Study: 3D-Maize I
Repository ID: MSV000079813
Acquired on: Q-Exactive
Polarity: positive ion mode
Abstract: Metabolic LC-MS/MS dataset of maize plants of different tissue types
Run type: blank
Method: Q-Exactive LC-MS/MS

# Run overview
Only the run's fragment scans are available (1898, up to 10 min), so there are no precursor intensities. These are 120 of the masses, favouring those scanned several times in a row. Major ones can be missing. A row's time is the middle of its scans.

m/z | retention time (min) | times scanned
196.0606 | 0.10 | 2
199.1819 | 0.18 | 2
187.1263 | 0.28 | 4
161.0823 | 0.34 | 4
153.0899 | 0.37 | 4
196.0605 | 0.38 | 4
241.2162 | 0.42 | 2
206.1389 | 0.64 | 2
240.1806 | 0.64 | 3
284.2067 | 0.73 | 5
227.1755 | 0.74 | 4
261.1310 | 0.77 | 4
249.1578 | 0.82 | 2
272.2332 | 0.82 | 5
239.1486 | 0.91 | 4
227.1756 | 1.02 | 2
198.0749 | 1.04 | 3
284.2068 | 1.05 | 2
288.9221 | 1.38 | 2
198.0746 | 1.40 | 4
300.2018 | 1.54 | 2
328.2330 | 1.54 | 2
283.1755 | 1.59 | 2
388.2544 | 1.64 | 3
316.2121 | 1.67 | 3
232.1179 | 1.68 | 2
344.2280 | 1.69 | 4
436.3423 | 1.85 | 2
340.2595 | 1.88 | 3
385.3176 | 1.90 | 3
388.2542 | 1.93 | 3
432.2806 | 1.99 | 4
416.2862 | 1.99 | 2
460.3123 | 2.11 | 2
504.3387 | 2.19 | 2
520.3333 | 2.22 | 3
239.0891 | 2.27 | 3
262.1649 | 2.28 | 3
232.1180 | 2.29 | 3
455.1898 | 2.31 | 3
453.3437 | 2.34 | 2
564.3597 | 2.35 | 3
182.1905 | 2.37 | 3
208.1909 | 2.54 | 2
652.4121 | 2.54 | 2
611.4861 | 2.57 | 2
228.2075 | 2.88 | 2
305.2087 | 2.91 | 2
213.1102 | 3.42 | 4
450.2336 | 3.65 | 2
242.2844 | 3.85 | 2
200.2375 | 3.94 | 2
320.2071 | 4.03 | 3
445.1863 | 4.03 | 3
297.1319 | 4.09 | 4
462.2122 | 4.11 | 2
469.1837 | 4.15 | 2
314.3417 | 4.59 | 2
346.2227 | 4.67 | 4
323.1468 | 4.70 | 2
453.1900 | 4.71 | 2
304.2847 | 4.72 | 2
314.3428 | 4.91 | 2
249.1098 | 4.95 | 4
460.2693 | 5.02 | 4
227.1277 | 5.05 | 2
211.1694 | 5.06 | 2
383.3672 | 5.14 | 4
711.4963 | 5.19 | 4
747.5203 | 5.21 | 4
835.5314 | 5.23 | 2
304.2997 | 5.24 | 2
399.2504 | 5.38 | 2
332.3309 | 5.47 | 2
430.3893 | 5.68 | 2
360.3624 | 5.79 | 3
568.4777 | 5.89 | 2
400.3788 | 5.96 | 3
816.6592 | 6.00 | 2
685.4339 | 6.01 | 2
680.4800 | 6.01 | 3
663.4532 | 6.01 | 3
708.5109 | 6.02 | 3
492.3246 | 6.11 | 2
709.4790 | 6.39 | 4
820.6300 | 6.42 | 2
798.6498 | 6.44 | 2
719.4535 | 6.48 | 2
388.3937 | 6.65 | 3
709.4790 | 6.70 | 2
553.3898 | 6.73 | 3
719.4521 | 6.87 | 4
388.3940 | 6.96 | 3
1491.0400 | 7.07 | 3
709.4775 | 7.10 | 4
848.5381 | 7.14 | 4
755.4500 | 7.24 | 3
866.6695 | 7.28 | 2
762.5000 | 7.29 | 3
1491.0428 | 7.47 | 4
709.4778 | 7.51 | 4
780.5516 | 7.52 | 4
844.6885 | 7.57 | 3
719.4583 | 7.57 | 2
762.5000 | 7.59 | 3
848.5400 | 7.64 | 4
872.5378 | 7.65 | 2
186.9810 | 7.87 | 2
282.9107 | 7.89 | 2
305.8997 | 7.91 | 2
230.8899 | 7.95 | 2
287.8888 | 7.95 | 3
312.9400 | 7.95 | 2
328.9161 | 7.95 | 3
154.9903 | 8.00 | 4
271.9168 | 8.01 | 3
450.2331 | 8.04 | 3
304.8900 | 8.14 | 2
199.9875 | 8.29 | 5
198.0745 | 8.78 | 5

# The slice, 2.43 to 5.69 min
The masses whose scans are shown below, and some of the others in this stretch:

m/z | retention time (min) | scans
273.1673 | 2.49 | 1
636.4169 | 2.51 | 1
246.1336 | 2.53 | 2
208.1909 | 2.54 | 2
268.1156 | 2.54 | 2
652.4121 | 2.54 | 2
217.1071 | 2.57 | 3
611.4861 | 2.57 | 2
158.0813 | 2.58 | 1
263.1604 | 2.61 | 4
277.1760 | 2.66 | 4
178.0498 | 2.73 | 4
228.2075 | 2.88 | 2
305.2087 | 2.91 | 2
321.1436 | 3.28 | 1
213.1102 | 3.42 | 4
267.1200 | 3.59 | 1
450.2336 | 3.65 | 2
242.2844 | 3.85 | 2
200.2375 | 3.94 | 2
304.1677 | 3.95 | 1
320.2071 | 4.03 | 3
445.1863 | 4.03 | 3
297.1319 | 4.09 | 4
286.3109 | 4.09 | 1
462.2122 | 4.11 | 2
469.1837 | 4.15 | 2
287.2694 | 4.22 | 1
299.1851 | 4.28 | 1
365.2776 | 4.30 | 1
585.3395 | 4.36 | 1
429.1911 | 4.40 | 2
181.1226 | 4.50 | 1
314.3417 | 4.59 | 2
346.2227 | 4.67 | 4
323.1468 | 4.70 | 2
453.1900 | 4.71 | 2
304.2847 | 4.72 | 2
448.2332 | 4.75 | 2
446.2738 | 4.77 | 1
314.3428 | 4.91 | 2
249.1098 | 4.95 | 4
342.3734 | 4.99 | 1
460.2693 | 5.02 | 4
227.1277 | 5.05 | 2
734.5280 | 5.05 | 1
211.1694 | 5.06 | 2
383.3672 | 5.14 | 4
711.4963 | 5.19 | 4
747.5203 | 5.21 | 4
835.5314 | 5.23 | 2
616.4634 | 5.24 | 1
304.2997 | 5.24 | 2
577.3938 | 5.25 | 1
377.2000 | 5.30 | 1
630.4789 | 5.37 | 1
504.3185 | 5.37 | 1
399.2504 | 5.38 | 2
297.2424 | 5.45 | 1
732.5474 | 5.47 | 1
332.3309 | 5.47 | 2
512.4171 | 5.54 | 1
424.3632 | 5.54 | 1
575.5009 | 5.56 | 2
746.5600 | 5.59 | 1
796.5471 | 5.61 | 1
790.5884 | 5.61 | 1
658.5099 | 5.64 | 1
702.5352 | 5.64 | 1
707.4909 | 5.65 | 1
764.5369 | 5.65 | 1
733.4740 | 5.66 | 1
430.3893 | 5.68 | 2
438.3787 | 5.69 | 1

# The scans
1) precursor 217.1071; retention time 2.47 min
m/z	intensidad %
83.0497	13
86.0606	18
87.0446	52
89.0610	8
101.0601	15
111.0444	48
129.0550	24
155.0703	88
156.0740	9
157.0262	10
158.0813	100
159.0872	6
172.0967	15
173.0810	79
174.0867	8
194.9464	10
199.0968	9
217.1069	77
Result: Composition C10H17O5+; not identified further. A better scan would help confirm this.
Annotated peaks: 217.1069: C10H17O5+ precursor; 199.0968: C10H15O4+ loss of H2O; 173.0810: C8H13O4+ loss of C2H4O; 155.0703: C8H11O3+ loss of C2H6O2; 129.0550: C6H9O3+ loss of C4H8O2; 111.0444: C6H7O2+; 101.0601: C5H9O2+; 89.0610: C4H9O2+; 87.0446: C4H7O2+; 83.0497: C5H7O+

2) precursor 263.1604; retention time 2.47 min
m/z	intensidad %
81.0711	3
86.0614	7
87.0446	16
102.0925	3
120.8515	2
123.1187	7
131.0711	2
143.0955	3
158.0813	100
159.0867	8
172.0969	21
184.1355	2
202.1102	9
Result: Tentative composition C11H23N2O5+.
Annotated peaks: 172.0969: C8H14NO3+ loss of C3H9NO2; 158.0813: C7H12NO3+; 87.0446: C4H7O2+; 86.0614: C4H8NO+
Possible structures (probability): NCCOCCOCCNC(=O)CCCC(=O)O as [M+H]+: 0.06; 2-(butanoylamino)-5-ethoxy-5-oxopentanoic acid, CCCC(=O)NC(CCC(=O)OCC)C(=O)O as [M+NH4]+: 0.06; not listed: 0.88

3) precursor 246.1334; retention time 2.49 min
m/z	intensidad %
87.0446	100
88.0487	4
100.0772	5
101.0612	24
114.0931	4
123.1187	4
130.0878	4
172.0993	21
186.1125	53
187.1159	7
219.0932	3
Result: Ion C11H20NO5+, likely [M+H]+ of C11H19NO5; structure open. Likely class: Carboxylic acids and derivatives.
Annotated peaks: 186.1125: C9H16NO3+ loss of C2H4O2; 87.0446: C4H7O2+
Possible structures for C11H19NO5 [M+H]+ (probability): CCC(=O)OCCN(CCOC(C)=O)C(C)=O (in silico): 0.14; CCC(=O)N(CCOC(C)=O)CCOC(C)=O (in silico): 0.05; not listed: 0.81

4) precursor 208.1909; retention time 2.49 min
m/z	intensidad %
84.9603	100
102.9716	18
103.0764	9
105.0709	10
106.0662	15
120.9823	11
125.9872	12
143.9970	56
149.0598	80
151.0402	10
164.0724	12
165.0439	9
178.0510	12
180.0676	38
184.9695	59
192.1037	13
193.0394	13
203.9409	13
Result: Tentative composition C10H26NO3+. The call may need more than this one scan. Much of the strong signal is not assigned to this ion.

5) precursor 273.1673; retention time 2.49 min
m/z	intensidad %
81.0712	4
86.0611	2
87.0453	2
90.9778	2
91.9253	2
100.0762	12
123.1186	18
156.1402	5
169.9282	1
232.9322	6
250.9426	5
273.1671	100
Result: Fragments with one fitting formula: 81.0712 C6H9+. No confident formula. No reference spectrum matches.

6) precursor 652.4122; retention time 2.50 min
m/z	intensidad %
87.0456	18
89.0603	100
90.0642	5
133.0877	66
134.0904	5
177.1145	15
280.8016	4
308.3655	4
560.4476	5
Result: Likely HO-PEG14-OH, OCCOCCOCCOCCOCCOCCOCCOCCOCCOCCOCCOCCOCCOCCO (C28H58O15, [M+NH4]+). A better scan would help confirm this.
Annotated peaks: 177.1145: C11H15NO+•; 89.0603: C4H9O2+ (piece *CCOCCO)
Possible structures for C28H58O15 [M+NH4]+ (probability): HO-PEG14-OH, OCCOCCOCCOCCOCCOCCOCCOCCOCCOCCOCCOCCOCCOCCO: 0.71; not listed: 0.29

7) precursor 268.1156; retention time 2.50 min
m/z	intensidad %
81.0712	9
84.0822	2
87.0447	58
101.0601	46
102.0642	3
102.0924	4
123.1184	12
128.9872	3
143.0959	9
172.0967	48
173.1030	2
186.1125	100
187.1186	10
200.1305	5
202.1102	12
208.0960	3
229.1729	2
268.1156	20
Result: Ion C11H19NNaO5+, likely [M+Na]+ of C11H19NO5; structure open. Likely class: Carboxylic acids and derivatives. Another ion of the same compound would help confirm this.
Annotated peaks: 268.1156: C11H19NNaO5+ precursor; 186.1125: C9H16NO3+ loss of C2H3NaO2; 172.0967: C8H14NO3+ loss of C3H5NaO2; 102.0924: C5H12NO+; 101.0601: C5H9O2+; 87.0447: C4H7O2+; 81.0712: C6H9+

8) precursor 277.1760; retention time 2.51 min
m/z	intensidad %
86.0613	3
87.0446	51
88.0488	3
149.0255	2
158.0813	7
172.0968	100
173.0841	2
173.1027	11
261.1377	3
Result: Tentative composition C12H25N2O5+.
Annotated peaks: 172.0968: C8H14NO3+; 158.0813: C7H12NO3+; 87.0446: C4H7O2+

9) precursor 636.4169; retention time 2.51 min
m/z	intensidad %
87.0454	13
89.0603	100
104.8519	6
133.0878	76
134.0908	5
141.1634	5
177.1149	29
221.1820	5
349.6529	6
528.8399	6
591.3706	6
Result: Fragments with one fitting formula: 89.0603 C4H9O2+, 87.0454 C4H7O2+. No confident formula. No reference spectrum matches.

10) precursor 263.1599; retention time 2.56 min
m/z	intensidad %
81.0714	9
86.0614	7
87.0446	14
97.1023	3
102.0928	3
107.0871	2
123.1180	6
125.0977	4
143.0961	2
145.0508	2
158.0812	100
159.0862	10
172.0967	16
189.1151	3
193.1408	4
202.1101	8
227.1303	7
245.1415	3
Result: Tentative composition C11H23N2O5+.
Annotated peaks: 172.0967: C8H14NO3+ loss of C3H9NO2; 158.0812: C7H12NO3+; 125.0977: C8H13O+; 123.1180: C9H15+; 87.0446: C4H7O2+; 86.0614: C4H8NO+
Possible structures (probability): NCCOCCOCCNC(=O)CCCC(=O)O as [M+H]+: 0.06; 2-(butanoylamino)-5-ethoxy-5-oxopentanoic acid, CCCC(=O)NC(CCC(=O)OCC)C(=O)O as [M+NH4]+: 0.06; not listed: 0.88

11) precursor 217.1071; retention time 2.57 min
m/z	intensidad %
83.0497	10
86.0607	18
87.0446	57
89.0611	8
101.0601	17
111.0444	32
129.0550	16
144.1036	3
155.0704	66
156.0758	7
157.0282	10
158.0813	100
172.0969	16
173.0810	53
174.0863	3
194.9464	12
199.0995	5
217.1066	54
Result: Composition C10H17O5+; not identified further. A better scan would help confirm this.
Annotated peaks: 217.1066: C10H17O5+ precursor; 173.0810: C8H13O4+ loss of C2H4O; 155.0704: C8H11O3+ loss of C2H6O2; 129.0550: C6H9O3+ loss of C4H8O2; 111.0444: C6H7O2+; 101.0601: C5H9O2+; 89.0611: C4H9O2+; 87.0446: C4H7O2+; 83.0497: C5H7O+

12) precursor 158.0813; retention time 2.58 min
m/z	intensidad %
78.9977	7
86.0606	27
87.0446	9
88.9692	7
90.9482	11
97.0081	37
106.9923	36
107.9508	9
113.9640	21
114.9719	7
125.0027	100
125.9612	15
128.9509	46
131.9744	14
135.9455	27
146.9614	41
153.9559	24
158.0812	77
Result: Composition C7H12NO3+; not identified further. Another ion of the same compound would help confirm this. Much of the strong signal is not assigned to this ion.

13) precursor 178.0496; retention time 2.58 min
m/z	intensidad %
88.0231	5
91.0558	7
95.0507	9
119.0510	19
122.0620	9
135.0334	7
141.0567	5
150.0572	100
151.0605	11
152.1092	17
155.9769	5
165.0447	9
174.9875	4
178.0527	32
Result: Tentative composition C9H8NO3+. A better scan would help confirm this.

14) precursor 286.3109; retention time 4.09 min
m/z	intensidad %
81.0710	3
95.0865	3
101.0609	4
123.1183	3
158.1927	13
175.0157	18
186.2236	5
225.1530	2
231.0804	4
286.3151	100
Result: Fragments with one fitting formula: 81.0710 C6H9+. No confident formula. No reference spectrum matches.

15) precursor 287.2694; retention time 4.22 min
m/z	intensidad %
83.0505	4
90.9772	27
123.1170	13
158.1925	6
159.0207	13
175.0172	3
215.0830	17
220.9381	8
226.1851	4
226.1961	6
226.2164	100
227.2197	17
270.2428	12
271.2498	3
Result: Neutral losses: NH3 to 270.2428. Formula candidates: C16H35N2O2+ 0.69. The first would be C16H34N2O2 as [M+H]+. Assuming C16H35N2O2+: assigned ions: 270.2428 C16H32NO2+, 226.2164 C14H28NO+, 123.1170 C9H15+, 83.0505 C5H7O+. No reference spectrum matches.

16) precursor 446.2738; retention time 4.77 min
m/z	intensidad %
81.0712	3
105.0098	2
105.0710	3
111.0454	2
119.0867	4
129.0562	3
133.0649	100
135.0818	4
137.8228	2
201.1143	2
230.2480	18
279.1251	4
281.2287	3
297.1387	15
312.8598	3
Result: Formula candidates: C26H40NO3S+ 0.14. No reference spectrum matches.

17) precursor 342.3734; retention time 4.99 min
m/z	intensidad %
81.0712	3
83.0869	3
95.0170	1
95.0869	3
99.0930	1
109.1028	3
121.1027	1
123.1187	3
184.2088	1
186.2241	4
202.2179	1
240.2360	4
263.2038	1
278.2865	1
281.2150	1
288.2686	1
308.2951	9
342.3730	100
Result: Fragments with one fitting formula: 121.1027 C9H13+, 99.0930 C5H11N2+, 95.0869 C7H11+, 83.0869 C6H11+, 81.0712 C6H9+. No confident formula. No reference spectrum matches.

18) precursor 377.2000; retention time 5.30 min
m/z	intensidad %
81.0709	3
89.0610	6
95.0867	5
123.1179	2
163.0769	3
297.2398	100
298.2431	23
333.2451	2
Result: Ion C16H34NaO6S+, likely [M+Na]+ of C16H34O6S; structure open.
Annotated peaks: 297.2398: C16H34NaO3+ loss of SO3; 95.0867: C7H11+; 89.0610: C4H9O2+
Possible structures for C16H34O6S [M+Na]+ (probability): 2-(2-dodecoxyethoxy)ethyl hydrogen sulfate, CCCCCCCCCCCCOCCOCCOS(=O)(=O)O: 0.46; not listed: 0.54

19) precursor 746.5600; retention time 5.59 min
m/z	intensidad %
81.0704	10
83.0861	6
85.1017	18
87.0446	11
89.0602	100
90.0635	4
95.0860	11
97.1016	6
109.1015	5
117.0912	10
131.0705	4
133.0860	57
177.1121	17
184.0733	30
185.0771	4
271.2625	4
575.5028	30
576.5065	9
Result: Fragments with one fitting formula: 109.1015 C8H13+, 97.1016 C7H13+, 95.0860 C7H11+, 89.0602 C4H9O2+, 87.0446 C4H7O2+, 85.1017 C6H13+, 83.0861 C6H11+, 81.0704 C6H9+. No confident formula. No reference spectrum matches.

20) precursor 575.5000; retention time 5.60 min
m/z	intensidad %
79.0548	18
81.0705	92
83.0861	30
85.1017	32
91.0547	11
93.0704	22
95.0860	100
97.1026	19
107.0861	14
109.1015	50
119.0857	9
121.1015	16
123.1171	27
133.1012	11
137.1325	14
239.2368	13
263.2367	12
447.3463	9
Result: Tentative composition C37H67O4+. The call may need more than this one scan.
Annotated peaks: 447.3463: C28H47O4+; 263.2367: C18H31O+; 239.2368: C16H31O+; 137.1325: C10H17+; 133.1012: C10H13+; 123.1171: C9H15+; 121.1015: C9H13+; 119.0857: C9H11+; 109.1015: C8H13+; 107.0861: C8H11+; 97.1026: C7H13+; 95.0860: C7H11+; 93.0704: C7H9+; 91.0547: C7H7+; 85.1017: C6H13+; 83.0861: C6H11+; 81.0705: C6H9+; 79.0548: C6H7+

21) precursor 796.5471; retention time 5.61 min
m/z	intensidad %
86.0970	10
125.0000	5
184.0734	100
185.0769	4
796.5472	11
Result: Ion C44H79NO9P+, likely [M+H]+ of C44H78NO9P; structure open. Likely class: Glycerophospholipids.
Annotated peaks: 796.5472: C44H79NO9P+ precursor; 184.0734: C5H15NO4P+; 125.0000: C2H6O4P+; 86.0970: C5H12N+

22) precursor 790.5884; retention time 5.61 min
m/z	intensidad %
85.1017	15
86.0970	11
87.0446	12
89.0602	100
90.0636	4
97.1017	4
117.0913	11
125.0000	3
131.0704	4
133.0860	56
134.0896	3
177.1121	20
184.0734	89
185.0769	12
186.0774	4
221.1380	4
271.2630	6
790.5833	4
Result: Fragments with one fitting formula: 89.0602 C4H9O2+, 87.0446 C4H7O2+, 86.0970 C5H12N+, 85.1017 C6H13+. No confident formula. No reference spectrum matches.

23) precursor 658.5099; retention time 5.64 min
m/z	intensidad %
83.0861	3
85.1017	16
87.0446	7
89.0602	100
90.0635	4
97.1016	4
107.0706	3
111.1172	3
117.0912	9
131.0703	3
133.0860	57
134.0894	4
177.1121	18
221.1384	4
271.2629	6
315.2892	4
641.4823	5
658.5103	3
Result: [M+NH4]+ of C33H68O11; a weak lead is C13-Alcohol-10-ethoxylate, CCCCCCCCCCCCCOCCOCCOCCOCCOCCOCCOCCOCCOCCOCCO or something close to it. Likely class: Organooxygen compounds.
Annotated peaks: 658.5103: C33H72NO11+ precursor; 641.4823: C33H69O11+ loss of NH3; 271.2629: C17H35O2+; 221.1384: C10H21O5+; 177.1121: C8H17O4+; 133.0860: C6H13O3+; 117.0912: C6H13O2+; 97.1016: C7H13+; 89.0602: C4H9O2+; 87.0446: C4H7O2+; 85.1017: C6H13+
Possible structures for C33H68O11 [M+NH4]+ (probability): C13-Alcohol-10-ethoxylate, CCCCCCCCCCCCCOCCOCCOCCOCCOCCOCCOCCOCCOCCOCCO: 0.41; CC(C)CCCCCCCCCCOCCOCCOCCOCCOCCOCCOCCOCCOCCOCCO: 0.05; not listed: 0.54

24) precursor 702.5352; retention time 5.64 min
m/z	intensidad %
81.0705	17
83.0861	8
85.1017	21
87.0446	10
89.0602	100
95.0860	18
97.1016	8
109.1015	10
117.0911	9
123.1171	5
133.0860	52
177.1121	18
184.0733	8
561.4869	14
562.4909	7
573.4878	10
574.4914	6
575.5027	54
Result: Ion C35H76NO12+, likely [M+NH4]+ of C35H72O12; structure open.
Annotated peaks: 177.1121: C8H17O4+; 133.0860: C6H13O3+; 123.1171: C9H15+; 117.0911: C6H13O2+; 109.1015: C8H13+; 97.1016: C7H13+; 95.0860: C7H11+; 89.0602: C4H9O2+; 87.0446: C4H7O2+; 85.1017: C6H13+; 83.0861: C6H11+; 81.0705: C6H9+
Possible structures for C35H72O12 [M+NH4]+ (probability): CCCCCCCCCCCCCOCCOCCOCCOCCOCCOCCOCCOCCOCCOCCOCCO: 0.47; CC(C)CCCCCCCCCCOCCOCCOCCOCCOCCOCCOCCOCCOCCOCCOCCO: 0.04; not listed: 0.49

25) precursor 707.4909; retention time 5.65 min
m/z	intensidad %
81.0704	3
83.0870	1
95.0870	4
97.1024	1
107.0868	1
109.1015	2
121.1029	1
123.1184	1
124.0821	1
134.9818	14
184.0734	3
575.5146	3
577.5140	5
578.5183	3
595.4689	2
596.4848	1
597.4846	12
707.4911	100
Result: Appears at about the same time as scan 24, and the two masses fit one molecule, C35H72O12, as [M+NH4]+ there and [M+Na]+ here. The ion is then C35H72NaO12+.

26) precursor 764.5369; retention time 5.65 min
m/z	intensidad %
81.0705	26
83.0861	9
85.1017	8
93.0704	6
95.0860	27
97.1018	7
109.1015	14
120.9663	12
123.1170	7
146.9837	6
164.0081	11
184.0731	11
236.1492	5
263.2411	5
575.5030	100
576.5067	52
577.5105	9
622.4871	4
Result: Fragments with one fitting formula: 123.1170 C9H15+, 109.1015 C8H13+, 97.1018 C7H13+, 95.0860 C7H11+, 93.0704 C7H9+, 85.1017 C6H13+, 83.0861 C6H11+, 81.0705 C6H9+. No confident formula. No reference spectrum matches.

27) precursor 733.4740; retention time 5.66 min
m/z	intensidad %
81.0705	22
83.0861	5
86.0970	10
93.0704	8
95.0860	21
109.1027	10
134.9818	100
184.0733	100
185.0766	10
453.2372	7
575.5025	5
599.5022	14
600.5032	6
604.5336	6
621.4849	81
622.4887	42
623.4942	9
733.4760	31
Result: Fragments with one fitting formula: 95.0860 C7H11+, 93.0704 C7H9+, 86.0970 C5H12N+, 83.0861 C6H11+, 81.0705 C6H9+. No confident formula. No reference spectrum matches.

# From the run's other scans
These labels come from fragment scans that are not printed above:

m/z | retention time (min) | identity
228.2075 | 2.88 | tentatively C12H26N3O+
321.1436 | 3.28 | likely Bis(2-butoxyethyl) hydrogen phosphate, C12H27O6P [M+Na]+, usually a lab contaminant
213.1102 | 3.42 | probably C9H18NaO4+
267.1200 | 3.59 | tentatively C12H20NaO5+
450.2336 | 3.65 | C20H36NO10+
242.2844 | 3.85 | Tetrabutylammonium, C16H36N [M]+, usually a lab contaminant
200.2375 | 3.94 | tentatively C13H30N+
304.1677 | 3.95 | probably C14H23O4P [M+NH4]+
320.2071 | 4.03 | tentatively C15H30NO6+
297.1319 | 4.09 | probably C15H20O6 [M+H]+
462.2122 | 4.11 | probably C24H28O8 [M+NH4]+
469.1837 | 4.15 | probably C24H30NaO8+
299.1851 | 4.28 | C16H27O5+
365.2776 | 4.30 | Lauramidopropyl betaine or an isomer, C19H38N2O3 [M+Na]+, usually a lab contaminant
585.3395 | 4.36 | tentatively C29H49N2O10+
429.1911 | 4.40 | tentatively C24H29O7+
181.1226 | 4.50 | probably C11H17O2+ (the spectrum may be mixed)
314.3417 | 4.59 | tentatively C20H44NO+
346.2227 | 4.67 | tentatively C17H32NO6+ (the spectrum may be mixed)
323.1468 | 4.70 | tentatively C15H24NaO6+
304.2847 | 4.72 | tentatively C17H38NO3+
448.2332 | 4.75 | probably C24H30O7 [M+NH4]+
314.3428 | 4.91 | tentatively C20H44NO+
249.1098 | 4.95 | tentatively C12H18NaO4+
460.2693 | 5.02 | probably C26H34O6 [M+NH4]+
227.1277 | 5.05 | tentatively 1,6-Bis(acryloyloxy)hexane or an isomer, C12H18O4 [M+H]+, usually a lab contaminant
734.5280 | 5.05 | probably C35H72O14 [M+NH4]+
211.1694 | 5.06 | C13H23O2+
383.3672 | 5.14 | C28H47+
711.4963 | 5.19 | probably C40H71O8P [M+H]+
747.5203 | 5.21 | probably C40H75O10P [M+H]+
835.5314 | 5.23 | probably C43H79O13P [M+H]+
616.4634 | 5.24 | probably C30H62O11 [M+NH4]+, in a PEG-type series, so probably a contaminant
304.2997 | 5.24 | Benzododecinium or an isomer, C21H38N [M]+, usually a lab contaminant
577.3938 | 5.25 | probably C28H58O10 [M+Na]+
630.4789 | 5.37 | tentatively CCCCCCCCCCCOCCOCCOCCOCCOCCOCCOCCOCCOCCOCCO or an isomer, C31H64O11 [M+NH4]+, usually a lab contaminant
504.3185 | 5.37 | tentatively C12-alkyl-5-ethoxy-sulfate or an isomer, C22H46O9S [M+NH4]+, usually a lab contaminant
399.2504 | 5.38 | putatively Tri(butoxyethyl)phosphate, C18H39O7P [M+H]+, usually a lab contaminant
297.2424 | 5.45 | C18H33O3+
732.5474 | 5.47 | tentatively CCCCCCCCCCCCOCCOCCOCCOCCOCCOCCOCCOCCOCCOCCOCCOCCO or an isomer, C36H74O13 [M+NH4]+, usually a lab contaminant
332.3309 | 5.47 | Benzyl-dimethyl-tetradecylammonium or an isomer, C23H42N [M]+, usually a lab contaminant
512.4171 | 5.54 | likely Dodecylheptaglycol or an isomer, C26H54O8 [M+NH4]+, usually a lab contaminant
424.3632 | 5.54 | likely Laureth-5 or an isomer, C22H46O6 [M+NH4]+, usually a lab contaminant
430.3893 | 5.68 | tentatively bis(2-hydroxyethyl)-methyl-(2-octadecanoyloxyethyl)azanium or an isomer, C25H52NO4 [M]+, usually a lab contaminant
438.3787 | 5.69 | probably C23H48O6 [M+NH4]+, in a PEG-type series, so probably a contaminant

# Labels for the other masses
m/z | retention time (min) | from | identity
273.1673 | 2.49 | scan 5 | not assigned
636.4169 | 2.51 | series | probably a PEG-type polymer or detergent, in a series 44.026 Da apart in neutral mass
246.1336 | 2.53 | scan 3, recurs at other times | probably C11H19NO5 [M+H]+ (perhaps background, or a peak's tail)
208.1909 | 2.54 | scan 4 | tentatively C10H26NO3+ (the spectrum may be mixed)
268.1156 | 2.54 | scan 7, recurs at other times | probably C11H19NO5 [M+Na]+ (perhaps background, or a peak's tail)
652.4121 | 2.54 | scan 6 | likely HO-PEG14-OH, C28H58O15 [M+NH4]+, usually a lab contaminant
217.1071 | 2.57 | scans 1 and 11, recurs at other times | probably C10H17O5+ (perhaps background, or a peak's tail)
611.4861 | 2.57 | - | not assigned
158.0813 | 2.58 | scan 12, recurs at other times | probably C7H12NO3+ (the spectrum may be mixed) (perhaps background, or a peak's tail)
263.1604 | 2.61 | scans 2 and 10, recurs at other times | tentatively C11H23N2O5+ (perhaps background, or a peak's tail)
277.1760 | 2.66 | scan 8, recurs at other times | tentatively C12H25N2O5+ (perhaps background, or a peak's tail)
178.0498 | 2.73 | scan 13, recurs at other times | tentatively C9H8NO3+ (perhaps background, or a peak's tail)
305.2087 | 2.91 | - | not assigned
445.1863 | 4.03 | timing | probably [M+H]+ of the molecule that gives 462.2122 (C24H28O8)
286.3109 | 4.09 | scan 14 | not assigned
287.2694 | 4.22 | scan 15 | not assigned
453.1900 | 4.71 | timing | probably [M+Na]+ of the molecule that gives 448.2332 (C24H30O7)
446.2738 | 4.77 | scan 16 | not assigned
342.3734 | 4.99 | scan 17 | not assigned
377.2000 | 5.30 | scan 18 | probably C16H34O6S [M+Na]+
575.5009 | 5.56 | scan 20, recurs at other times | tentatively C37H67O4+ (perhaps background, or a peak's tail)
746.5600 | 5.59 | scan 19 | not assigned
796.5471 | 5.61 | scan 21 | probably C44H78NO9P [M+H]+
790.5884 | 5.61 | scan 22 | not assigned
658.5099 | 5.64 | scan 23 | tentatively C13-Alcohol-10-ethoxylate or an isomer, C33H68O11 [M+NH4]+, usually a lab contaminant
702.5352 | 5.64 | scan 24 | probably C35H72O12 [M+NH4]+
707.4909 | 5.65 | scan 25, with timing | probably [M+Na]+ of the molecule that gives 702.5352 (C35H72O12)
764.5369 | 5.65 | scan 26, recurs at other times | not assigned (perhaps background, or a peak's tail)
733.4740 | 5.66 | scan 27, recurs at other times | not assigned (perhaps background, or a peak's tail)

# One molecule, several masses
- At 4.11 min, 2 masses probably come from one molecule, C24H28O8: 462.2122 [M+NH4]+ and 445.1863 [M+H]+.
- At 4.75 min, 2 masses probably come from one molecule, C24H30O7: 448.2332 [M+NH4]+ and 453.1900 [M+Na]+.
- At 5.64 min, 2 masses probably come from one molecule, C35H72O12: 702.5352 [M+NH4]+ and 707.4909 [M+Na]+.